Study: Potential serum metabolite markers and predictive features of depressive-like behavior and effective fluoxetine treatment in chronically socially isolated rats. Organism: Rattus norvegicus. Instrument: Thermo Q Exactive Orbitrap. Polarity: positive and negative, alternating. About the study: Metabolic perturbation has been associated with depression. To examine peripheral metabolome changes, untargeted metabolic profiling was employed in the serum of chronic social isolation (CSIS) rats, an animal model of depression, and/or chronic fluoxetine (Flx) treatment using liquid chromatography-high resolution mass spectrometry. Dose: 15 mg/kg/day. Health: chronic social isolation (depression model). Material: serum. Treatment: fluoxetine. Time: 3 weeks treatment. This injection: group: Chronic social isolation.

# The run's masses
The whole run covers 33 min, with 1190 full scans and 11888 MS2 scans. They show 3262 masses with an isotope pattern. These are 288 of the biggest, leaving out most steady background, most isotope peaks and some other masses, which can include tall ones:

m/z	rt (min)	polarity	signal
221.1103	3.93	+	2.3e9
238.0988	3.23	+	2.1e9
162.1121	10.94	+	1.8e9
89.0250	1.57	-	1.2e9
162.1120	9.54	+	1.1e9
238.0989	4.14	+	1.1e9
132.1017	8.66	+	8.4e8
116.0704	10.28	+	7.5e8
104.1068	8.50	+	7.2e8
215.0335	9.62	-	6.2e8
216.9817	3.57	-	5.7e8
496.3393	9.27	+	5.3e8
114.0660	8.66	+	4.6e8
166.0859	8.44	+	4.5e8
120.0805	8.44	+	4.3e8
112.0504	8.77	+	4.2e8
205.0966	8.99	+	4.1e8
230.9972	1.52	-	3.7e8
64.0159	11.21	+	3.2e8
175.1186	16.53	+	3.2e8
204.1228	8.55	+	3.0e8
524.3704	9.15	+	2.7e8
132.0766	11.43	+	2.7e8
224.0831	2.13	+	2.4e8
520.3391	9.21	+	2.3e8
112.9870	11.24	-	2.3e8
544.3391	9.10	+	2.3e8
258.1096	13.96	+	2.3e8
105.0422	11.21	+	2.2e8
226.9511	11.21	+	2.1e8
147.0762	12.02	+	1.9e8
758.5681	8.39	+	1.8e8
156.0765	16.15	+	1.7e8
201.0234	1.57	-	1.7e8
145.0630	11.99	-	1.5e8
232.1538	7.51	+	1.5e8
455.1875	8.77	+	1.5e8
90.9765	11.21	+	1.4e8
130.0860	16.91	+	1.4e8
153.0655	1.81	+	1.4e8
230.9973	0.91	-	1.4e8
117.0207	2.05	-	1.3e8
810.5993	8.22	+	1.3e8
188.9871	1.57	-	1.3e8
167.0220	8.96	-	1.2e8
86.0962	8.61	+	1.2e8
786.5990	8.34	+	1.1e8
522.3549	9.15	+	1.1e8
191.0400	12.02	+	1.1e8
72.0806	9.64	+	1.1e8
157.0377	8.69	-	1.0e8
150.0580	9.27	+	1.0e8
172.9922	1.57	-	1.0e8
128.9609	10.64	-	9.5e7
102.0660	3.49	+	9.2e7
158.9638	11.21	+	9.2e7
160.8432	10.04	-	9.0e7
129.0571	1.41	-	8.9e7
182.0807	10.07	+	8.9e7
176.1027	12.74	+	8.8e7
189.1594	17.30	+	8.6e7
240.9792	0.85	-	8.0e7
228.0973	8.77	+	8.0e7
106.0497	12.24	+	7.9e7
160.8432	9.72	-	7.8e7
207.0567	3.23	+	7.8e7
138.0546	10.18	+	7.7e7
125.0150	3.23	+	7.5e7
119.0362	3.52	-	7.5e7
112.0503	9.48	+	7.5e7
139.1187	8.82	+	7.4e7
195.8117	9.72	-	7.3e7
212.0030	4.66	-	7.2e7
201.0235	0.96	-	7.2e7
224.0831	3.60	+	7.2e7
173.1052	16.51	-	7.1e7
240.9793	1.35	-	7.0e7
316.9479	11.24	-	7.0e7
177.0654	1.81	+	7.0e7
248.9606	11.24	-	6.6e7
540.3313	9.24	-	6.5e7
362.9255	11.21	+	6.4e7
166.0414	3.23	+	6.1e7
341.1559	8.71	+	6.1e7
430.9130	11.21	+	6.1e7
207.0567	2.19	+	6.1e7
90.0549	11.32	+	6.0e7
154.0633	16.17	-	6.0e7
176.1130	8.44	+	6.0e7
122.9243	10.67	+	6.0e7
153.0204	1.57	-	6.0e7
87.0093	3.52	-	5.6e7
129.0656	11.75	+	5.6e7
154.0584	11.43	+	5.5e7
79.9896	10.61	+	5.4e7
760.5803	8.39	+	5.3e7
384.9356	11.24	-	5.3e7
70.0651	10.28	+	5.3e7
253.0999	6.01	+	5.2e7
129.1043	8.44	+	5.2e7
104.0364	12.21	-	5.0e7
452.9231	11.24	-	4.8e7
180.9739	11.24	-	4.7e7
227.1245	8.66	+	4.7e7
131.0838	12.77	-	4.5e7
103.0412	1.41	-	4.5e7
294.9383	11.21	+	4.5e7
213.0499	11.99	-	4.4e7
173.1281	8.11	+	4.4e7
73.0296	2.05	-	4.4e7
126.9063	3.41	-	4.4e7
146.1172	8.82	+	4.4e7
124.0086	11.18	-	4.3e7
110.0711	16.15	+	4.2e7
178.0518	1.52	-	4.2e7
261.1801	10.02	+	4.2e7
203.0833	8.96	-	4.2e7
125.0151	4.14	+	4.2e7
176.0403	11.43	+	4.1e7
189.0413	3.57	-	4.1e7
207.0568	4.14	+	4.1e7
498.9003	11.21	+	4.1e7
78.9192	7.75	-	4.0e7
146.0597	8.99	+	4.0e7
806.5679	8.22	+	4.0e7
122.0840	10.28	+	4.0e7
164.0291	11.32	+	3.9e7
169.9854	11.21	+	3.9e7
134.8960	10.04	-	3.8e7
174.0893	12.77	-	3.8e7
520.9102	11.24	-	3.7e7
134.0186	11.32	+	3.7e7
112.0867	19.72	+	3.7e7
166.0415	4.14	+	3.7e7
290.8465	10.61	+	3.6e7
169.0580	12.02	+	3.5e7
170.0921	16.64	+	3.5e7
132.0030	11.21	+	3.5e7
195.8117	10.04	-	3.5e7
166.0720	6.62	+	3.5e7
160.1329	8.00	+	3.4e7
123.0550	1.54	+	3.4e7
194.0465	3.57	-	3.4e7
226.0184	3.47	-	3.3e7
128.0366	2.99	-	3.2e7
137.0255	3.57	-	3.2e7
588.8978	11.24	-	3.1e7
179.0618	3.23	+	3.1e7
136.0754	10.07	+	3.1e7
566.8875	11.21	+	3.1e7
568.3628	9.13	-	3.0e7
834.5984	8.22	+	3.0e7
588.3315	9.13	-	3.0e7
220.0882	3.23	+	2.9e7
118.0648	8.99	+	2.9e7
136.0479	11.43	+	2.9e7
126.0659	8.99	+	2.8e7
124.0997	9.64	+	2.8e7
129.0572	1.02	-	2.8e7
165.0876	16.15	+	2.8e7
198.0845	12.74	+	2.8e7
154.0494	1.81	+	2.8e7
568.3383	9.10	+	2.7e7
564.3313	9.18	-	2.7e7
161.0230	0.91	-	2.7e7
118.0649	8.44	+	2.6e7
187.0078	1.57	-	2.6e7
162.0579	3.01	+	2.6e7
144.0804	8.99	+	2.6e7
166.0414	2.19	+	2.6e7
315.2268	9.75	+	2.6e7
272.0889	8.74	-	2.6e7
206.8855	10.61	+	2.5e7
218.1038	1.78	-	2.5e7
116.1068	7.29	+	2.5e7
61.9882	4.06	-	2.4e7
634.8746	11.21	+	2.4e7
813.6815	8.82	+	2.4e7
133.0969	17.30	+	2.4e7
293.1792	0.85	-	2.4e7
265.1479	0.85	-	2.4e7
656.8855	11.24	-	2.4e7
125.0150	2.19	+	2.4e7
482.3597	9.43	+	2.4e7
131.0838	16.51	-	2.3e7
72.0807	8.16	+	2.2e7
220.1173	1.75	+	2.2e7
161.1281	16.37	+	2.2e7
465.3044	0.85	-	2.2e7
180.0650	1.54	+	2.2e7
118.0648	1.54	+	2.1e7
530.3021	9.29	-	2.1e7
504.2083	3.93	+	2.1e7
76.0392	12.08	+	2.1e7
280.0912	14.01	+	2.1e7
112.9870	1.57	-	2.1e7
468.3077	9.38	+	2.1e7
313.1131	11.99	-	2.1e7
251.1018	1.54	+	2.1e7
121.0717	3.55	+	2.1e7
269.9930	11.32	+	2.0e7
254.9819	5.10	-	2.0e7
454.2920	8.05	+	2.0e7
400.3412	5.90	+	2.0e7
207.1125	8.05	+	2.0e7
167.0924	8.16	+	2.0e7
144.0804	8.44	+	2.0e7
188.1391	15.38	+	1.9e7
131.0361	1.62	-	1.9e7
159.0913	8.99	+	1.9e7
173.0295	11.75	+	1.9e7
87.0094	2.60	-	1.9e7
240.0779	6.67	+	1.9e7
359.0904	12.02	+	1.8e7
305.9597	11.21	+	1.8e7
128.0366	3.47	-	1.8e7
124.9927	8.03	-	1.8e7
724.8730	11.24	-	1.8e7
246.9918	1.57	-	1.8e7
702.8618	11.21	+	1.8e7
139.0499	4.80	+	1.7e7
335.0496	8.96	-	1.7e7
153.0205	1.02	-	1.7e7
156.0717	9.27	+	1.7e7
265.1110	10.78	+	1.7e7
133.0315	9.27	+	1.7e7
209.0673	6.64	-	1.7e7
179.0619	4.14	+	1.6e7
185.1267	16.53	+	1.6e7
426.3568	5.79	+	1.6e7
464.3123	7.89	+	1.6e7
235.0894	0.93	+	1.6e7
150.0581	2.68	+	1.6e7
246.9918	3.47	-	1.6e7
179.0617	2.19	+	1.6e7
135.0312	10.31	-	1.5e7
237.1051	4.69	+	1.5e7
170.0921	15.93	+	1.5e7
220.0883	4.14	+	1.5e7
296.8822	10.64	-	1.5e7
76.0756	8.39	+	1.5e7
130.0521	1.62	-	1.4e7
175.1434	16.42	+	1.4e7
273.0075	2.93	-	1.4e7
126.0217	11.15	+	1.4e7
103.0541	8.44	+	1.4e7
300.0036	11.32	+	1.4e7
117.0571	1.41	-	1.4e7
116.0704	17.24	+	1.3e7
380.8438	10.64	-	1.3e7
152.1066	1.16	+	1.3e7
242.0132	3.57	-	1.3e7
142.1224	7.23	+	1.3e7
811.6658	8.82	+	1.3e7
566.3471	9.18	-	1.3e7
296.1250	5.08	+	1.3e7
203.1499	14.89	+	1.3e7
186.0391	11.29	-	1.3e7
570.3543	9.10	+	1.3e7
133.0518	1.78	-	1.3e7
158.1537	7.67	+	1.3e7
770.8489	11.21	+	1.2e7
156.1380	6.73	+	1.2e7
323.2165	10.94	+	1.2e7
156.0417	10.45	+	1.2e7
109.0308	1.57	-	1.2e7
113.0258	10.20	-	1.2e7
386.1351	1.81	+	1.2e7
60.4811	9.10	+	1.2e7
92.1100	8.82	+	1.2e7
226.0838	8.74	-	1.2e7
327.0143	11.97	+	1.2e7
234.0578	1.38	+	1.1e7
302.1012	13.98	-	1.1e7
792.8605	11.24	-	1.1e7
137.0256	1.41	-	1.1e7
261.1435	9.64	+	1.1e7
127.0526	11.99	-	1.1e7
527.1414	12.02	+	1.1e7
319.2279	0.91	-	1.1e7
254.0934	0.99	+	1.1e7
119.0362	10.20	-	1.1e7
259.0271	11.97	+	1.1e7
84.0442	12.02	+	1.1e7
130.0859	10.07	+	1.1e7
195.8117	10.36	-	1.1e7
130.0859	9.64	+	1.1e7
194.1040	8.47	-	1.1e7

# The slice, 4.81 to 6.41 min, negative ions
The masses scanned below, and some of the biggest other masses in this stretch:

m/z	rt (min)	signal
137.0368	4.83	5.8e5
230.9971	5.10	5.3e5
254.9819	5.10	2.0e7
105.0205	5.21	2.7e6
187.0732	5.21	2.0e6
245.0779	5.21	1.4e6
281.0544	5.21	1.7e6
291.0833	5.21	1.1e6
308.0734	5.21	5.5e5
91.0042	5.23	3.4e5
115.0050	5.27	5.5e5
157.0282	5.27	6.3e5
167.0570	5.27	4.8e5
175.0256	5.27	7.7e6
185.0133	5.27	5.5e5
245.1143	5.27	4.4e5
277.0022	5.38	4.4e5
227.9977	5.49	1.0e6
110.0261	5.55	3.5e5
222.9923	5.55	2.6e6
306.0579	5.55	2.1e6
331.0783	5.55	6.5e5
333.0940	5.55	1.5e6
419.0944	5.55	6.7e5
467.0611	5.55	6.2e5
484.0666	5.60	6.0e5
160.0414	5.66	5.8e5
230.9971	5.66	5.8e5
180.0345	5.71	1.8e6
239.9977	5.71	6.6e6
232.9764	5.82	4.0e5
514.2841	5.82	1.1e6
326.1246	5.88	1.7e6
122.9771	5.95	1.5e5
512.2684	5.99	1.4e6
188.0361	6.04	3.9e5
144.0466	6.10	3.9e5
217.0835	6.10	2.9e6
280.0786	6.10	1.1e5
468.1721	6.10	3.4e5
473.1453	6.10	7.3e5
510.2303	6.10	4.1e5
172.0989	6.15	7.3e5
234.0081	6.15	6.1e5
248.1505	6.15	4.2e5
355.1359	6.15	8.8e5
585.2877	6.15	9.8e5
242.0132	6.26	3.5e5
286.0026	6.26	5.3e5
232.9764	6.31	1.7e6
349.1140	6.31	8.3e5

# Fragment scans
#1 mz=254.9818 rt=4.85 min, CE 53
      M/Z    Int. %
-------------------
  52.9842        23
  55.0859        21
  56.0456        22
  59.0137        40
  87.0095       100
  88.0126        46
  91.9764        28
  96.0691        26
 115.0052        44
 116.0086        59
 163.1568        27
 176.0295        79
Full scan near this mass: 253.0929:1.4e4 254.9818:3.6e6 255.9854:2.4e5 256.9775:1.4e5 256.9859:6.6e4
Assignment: Ion formula probably C6H7O9S-. Some main peaks are unassigned, so the spectrum may be mixed.

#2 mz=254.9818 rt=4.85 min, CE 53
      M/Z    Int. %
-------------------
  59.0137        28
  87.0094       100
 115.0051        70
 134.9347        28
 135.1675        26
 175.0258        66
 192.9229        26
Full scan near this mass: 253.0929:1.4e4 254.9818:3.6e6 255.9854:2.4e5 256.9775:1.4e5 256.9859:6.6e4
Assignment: Ion C6H7O9S-, likely [M-H]- of C6H8O9S; structure open. A better scan would help confirm this. (p = 0.89).
Structure candidates for C6H8O9S [M-H]-, most likely first:
  ascorbic acid 2-sulfate, O=C1OC(C(O)CO)C(O)=C1OS(=O)(=O)O 0.27
  Ascorbic acid 3-sulfate, O=C1OC(C(O)CO)C(OS(=O)(=O)O)=C1O 0.18
  other 0.55
Annotated peaks:
  m/z 59.0137 C2H3O2- (C4H4O7S lost)
  m/z 87.0094 C3H3O3- (C3H4O6S lost)
  m/z 175.0258 C6H7O6- (SO3 lost)

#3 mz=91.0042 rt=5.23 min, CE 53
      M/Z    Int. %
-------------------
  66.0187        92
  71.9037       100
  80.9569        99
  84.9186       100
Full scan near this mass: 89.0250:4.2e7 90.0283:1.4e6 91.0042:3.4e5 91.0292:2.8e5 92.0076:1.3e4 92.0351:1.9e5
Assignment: Reads as inorganic or metal-containing ion. (p = 0.65)

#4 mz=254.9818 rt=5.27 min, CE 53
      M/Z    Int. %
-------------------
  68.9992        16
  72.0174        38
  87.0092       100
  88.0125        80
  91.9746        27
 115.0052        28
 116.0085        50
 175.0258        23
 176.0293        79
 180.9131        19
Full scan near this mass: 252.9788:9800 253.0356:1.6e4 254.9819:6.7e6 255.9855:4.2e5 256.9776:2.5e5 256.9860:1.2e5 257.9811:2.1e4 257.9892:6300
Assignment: Ion formula probably C6H7O9S-. Some main peaks are unassigned, so the spectrum may be mixed.

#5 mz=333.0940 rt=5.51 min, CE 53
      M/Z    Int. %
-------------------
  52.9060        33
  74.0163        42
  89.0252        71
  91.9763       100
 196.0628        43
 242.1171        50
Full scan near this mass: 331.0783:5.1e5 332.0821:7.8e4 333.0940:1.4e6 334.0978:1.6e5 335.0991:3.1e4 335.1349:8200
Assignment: Ion C12H17N2O9-, likely [M-H]- of C12H18N2O9; structure open. A better scan would help confirm this. (p = 0.74).
Annotated peaks:
  m/z 89.0252 C3H5O3-
  m/z 196.0628 C9H10NO4- (C3H7NO5 lost)

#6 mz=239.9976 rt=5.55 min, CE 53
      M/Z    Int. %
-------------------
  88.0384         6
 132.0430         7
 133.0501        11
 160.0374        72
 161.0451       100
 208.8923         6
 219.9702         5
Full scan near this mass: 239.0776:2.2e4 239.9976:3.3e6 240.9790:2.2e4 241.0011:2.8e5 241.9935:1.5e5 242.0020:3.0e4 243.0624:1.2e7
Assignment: Ion formula probably C9H6NO5S-. A better scan would help confirm this. Some main peaks are unassigned, so the spectrum may be mixed.

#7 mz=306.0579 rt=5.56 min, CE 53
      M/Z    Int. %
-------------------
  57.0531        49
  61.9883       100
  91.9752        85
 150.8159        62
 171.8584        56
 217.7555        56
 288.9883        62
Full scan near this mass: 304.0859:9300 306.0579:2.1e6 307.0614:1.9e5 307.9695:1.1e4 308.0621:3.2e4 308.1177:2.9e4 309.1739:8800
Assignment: Reads as inorganic or metal-containing ion. (p = 0.65)

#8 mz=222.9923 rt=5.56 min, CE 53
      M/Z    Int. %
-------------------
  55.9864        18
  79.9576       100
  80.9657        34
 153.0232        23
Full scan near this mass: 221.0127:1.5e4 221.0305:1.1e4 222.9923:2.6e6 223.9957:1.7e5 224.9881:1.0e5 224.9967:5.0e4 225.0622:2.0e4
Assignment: Reads as inorganic or metal-containing ion. (p = 0.65)

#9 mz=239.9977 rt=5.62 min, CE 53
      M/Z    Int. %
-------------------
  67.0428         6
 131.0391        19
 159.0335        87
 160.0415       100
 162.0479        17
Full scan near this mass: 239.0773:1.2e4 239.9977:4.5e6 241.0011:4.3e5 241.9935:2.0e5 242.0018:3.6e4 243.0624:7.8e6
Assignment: Ion formula probably C9H6NO5S-. (p = 0.81).
Annotated peaks:
  m/z 159.0335 C9H5NO2-•
  m/z 160.0415 C9H6NO2- (SO3 lost)

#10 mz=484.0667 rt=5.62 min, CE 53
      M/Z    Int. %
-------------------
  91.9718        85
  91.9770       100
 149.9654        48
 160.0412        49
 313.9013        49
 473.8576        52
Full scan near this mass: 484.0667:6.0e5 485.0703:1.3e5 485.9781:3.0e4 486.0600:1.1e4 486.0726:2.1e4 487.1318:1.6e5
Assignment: Reads as inorganic or metal-containing ion. (p = 0.65)

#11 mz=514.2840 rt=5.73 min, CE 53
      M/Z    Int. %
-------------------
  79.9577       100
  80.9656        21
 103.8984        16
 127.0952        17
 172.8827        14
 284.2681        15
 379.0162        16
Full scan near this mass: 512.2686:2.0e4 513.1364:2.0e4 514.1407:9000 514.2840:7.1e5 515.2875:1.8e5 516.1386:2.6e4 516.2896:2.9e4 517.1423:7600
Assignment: Tentatively Taurocholic acid, CC(CCC(=O)NCCS(=O)(=O)O)C1CCC2C3C(O)CC4CC(O)CCC4(C)C3CC(O)C12C or a related isomer (C26H45NO7S, [M-H]-). A better scan would help confirm this. (p = 0.69).
Structure candidates for C26H45NO7S [M-H]-, most likely first:
  Taurocholic acid, CC(CCC(=O)NCCS(=O)(=O)O)C1CCC2C3C(O)CC4CC(O)CCC4(C)C3CC(O)C12C 0.28
  CC(CCC(=O)C(CN)S(=O)(=O)O)C1CCC2C3C(O)CC4CC(O)CCC4(C)C3CC(O)C12C 0.06
  CC(CCC(=O)NCCS(=O)(=O)O)C1CCC2C3(O)CCC4CC(O)CCC4(C)C3CC(O)C12C 0.05
  taurohyocholic acid, CC(CCC(=O)NCCS(=O)(=O)O)C1CCC2C3C(O)C(O)C4CC(O)CCC4(C)C3CCC12C 0.04
  CC(CCC(=O)NCCS(=O)(=O)O)C1CCC2C3C(O)CC4CC(O)CCC4(C)C3C(O)CC12C 0.03
  other 0.54
Annotated peaks:
  m/z 80.9656 HO3S-

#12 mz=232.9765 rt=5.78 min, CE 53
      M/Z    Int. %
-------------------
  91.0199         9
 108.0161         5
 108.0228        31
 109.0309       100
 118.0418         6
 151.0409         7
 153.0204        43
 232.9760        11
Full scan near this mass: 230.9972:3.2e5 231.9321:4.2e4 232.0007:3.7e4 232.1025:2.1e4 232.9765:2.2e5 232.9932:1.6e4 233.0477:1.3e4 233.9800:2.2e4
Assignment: The ion is C7H5O7S-.

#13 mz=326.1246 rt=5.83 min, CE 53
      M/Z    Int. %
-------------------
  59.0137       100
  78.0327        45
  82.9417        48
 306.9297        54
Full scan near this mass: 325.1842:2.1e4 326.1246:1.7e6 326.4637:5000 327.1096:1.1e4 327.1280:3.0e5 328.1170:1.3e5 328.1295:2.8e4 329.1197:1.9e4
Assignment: Ion formula probably C15H20NO7-. A better scan would help confirm this. (p = 0.69).
Annotated peaks:
  m/z 59.0137 C2H3O2-

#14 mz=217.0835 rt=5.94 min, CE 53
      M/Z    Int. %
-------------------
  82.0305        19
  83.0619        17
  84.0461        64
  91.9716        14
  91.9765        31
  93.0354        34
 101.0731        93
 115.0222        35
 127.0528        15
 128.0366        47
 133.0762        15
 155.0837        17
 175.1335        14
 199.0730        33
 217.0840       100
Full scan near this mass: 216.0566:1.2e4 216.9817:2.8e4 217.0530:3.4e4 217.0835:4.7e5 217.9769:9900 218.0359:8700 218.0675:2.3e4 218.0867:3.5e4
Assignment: [M-H]- of C8H14N2O5; best candidate, uncertain: N-lactoylglutamine, CC(O)C(=O)NC(CCC(N)=O)C(=O)O. A better scan would help confirm this. (p = 0.62).
Structure candidates for C8H14N2O5 [M-H]-, most likely first:
  N-lactoylglutamine, CC(O)C(=O)NC(CCC(N)=O)C(=O)O 0.62
  other 0.38
Annotated peaks:
  m/z 82.0305 C4H4NO- (C4H9NO4 lost)
  m/z 83.0619 C4H7N2- (C4H6O5 lost)
  m/z 84.0461 C4H6NO- (C4H7NO4 lost)
  m/z 93.0354 C6H5O- (C2H8N2O4 lost)
  m/z 101.0731 C4H9N2O- (C4H4O4 lost)
  m/z 128.0366 C5H6NO3- (C3H7NO2 lost)
  m/z 155.0837 C7H11N2O2- (CH2O3 lost)
  m/z 199.0730 C8H11N2O4- (H2O lost)
  m/z 217.0840 precursor

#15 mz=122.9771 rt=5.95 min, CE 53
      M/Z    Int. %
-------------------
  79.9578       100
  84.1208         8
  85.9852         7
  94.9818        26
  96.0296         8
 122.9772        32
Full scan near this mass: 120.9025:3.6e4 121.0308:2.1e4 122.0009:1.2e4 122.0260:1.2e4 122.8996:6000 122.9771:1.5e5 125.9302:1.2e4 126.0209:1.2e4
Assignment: Reads as inorganic or metal-containing ion. (p = 0.65)

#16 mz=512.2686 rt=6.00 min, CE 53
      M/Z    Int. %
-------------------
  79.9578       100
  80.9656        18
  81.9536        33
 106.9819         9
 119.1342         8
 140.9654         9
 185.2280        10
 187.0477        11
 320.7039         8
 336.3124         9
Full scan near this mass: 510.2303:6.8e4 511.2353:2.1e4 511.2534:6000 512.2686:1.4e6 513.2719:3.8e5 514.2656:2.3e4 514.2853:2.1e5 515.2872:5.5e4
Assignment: Ion C26H42NO7S-, likely [M-H]- of C26H43NO7S; structure open. (p = 0.88).
Structure candidates for C26H43NO7S [M-H]-, most likely first:
  CC(C=CC(=O)NCCS(=O)(=O)O)C1CCC2C3C(O)C(O)C4CC(O)CCC4(C)C3CCC12C 0.15
  CC(CCC(=O)NCCS(=O)(=O)O)C1CCC2C3C(O)C=C4CC(O)CCC4(C)C3CC(O)C12C (in silico) 0.03
  other 0.82
Annotated peaks:
  m/z 80.9656 HO3S-
  m/z 106.9819 C2H3O3S-
  m/z 185.2280 C13H29-

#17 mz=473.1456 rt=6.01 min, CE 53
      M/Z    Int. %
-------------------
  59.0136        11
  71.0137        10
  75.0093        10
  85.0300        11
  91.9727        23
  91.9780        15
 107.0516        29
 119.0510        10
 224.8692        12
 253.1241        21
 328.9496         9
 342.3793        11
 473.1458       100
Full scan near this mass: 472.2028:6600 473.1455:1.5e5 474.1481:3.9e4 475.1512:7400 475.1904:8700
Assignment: Ion formula probably C24H25O10-. A better scan would help confirm this.

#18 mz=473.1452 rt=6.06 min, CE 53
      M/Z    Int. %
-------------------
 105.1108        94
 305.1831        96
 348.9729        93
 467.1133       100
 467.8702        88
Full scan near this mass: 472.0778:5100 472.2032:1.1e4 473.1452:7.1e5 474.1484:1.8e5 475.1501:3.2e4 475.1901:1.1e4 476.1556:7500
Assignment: Ion formula probably C24H25O10-. A better scan would help confirm this. Some main peaks are unassigned, so the spectrum may be mixed.

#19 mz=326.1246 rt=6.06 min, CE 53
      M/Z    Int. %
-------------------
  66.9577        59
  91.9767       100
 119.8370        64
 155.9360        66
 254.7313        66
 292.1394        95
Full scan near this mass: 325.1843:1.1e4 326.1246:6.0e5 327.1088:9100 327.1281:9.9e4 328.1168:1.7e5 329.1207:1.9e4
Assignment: Ion formula probably C15H20NO7-. A better scan would help confirm this. Some main peaks are unassigned, so the spectrum may be mixed.

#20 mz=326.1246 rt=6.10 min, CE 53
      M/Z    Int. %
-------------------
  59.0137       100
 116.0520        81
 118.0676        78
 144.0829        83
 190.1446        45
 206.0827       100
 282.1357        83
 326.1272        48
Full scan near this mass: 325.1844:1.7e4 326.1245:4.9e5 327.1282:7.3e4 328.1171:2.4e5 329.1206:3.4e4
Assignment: Ion formula probably C15H20NO7-. A better scan would help confirm this. (p = 0.77).
Annotated peaks:
  m/z 59.0137 C2H3O2-
  m/z 144.0829 C10H10N- (C5H10O7 lost)
  m/z 206.0827 C11H12NO3- (C4H8O4 lost)
  m/z 282.1357 C14H20NO5- (CO2 lost)
  m/z 326.1272 precursor

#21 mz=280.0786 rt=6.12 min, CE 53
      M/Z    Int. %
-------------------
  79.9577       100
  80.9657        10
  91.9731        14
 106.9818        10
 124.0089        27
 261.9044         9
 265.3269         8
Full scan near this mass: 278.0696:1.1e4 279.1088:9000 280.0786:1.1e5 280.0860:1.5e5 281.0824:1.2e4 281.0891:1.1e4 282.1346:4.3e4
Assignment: Comes out with scan 14, and together they fit one molecule, C8H14N2O5, as [M-H]- there and [M+NO3]- here. From this scan alone: Probably not a sample metabolite as such: calcium adduct ion, CaC13H19NOCl-. (p = 0.52) The spectrum may be mixed.

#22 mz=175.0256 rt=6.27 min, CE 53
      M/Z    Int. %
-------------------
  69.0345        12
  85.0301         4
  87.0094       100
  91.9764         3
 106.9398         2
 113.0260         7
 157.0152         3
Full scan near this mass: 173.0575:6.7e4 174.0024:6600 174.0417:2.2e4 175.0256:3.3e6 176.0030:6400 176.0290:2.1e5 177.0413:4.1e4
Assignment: The ion at 87.0094 would be the monomer if this is a proton-bound dimer. Formula: undetermined. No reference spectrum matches.

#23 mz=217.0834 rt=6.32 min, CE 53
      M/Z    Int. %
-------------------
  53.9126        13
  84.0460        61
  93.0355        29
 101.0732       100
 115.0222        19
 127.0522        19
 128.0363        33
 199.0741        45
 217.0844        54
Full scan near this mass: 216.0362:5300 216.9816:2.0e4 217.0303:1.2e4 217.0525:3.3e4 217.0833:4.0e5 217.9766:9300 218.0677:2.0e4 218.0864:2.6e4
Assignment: [M-H]- of C8H14N2O5; best candidate, uncertain: N-lactoylglutamine, CC(O)C(=O)NC(CCC(N)=O)C(=O)O. A better scan would help confirm this. (p = 0.53).
Structure candidates for C8H14N2O5 [M-H]-, most likely first:
  N-lactoylglutamine, CC(O)C(=O)NC(CCC(N)=O)C(=O)O 0.53
  other 0.47
Annotated peaks:
  m/z 84.0460 C4H6NO- (C4H7NO4 lost)
  m/z 93.0355 C6H5O- (C2H8N2O4 lost)
  m/z 101.0732 C4H9N2O- (C4H4O4 lost)
  m/z 127.0522 C5H7N2O2- (C3H6O3 lost)
  m/z 128.0363 C5H6NO3- (C3H7NO2 lost)
  m/z 217.0844 precursor

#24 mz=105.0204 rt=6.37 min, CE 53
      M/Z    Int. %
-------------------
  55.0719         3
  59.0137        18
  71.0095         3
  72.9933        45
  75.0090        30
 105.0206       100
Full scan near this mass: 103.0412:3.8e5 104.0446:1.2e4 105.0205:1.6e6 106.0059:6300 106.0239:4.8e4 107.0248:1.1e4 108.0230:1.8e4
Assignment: Formula: undetermined. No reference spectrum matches.

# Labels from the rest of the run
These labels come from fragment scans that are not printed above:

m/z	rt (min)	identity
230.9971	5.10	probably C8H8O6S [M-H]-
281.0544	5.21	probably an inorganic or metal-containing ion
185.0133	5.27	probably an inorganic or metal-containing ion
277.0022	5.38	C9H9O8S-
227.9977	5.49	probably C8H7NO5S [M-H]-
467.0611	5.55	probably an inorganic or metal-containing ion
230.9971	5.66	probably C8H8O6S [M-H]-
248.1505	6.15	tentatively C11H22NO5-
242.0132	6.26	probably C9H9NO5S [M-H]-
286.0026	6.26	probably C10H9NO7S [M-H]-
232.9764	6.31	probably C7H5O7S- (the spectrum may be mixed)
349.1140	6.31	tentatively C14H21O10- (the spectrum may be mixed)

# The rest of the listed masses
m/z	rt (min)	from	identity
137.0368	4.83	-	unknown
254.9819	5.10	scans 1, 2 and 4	probably C6H8O9S [M-H]-
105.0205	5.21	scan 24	unknown
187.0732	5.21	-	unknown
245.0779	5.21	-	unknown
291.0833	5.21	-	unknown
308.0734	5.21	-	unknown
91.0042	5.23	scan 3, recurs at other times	probably an inorganic or metal-containing ion (perhaps background, or a peak's tail)
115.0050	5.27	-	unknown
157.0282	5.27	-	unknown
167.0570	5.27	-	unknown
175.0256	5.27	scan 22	unknown
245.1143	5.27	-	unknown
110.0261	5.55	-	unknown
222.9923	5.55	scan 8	probably an inorganic or metal-containing ion
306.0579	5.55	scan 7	probably an inorganic or metal-containing ion
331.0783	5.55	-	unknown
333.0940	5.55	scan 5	probably C12H18N2O9 [M-H]-
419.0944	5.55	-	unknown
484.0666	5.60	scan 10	probably an inorganic or metal-containing ion
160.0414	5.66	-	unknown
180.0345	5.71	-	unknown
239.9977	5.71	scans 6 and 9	tentatively C9H6NO5S- (the spectrum may be mixed)
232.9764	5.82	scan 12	probably C7H5O7S-
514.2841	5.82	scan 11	tentatively Taurocholic acid or an isomer, C26H45NO7S [M-H]-
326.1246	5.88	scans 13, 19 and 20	tentatively C15H20NO7-
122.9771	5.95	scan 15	probably an inorganic or metal-containing ion
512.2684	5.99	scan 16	probably C26H43NO7S [M-H]-
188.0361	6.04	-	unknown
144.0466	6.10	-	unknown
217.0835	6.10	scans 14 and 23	tentatively N-lactoylglutamine, C8H14N2O5 [M-H]-
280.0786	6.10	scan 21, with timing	probably [M+NO3]- of the molecule that gives 217.0835 (tentatively N-lactoylglutamine)
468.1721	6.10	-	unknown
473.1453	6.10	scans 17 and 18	tentatively C24H25O10-
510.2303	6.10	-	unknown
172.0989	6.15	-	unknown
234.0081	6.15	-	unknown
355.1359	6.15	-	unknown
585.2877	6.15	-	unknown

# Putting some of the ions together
- At 6.10 min, 2 masses probably come from one molecule, tentatively N-lactoylglutamine (C8H14N2O5): 217.0835 [M-H]- and 280.0786 [M+NO3]-.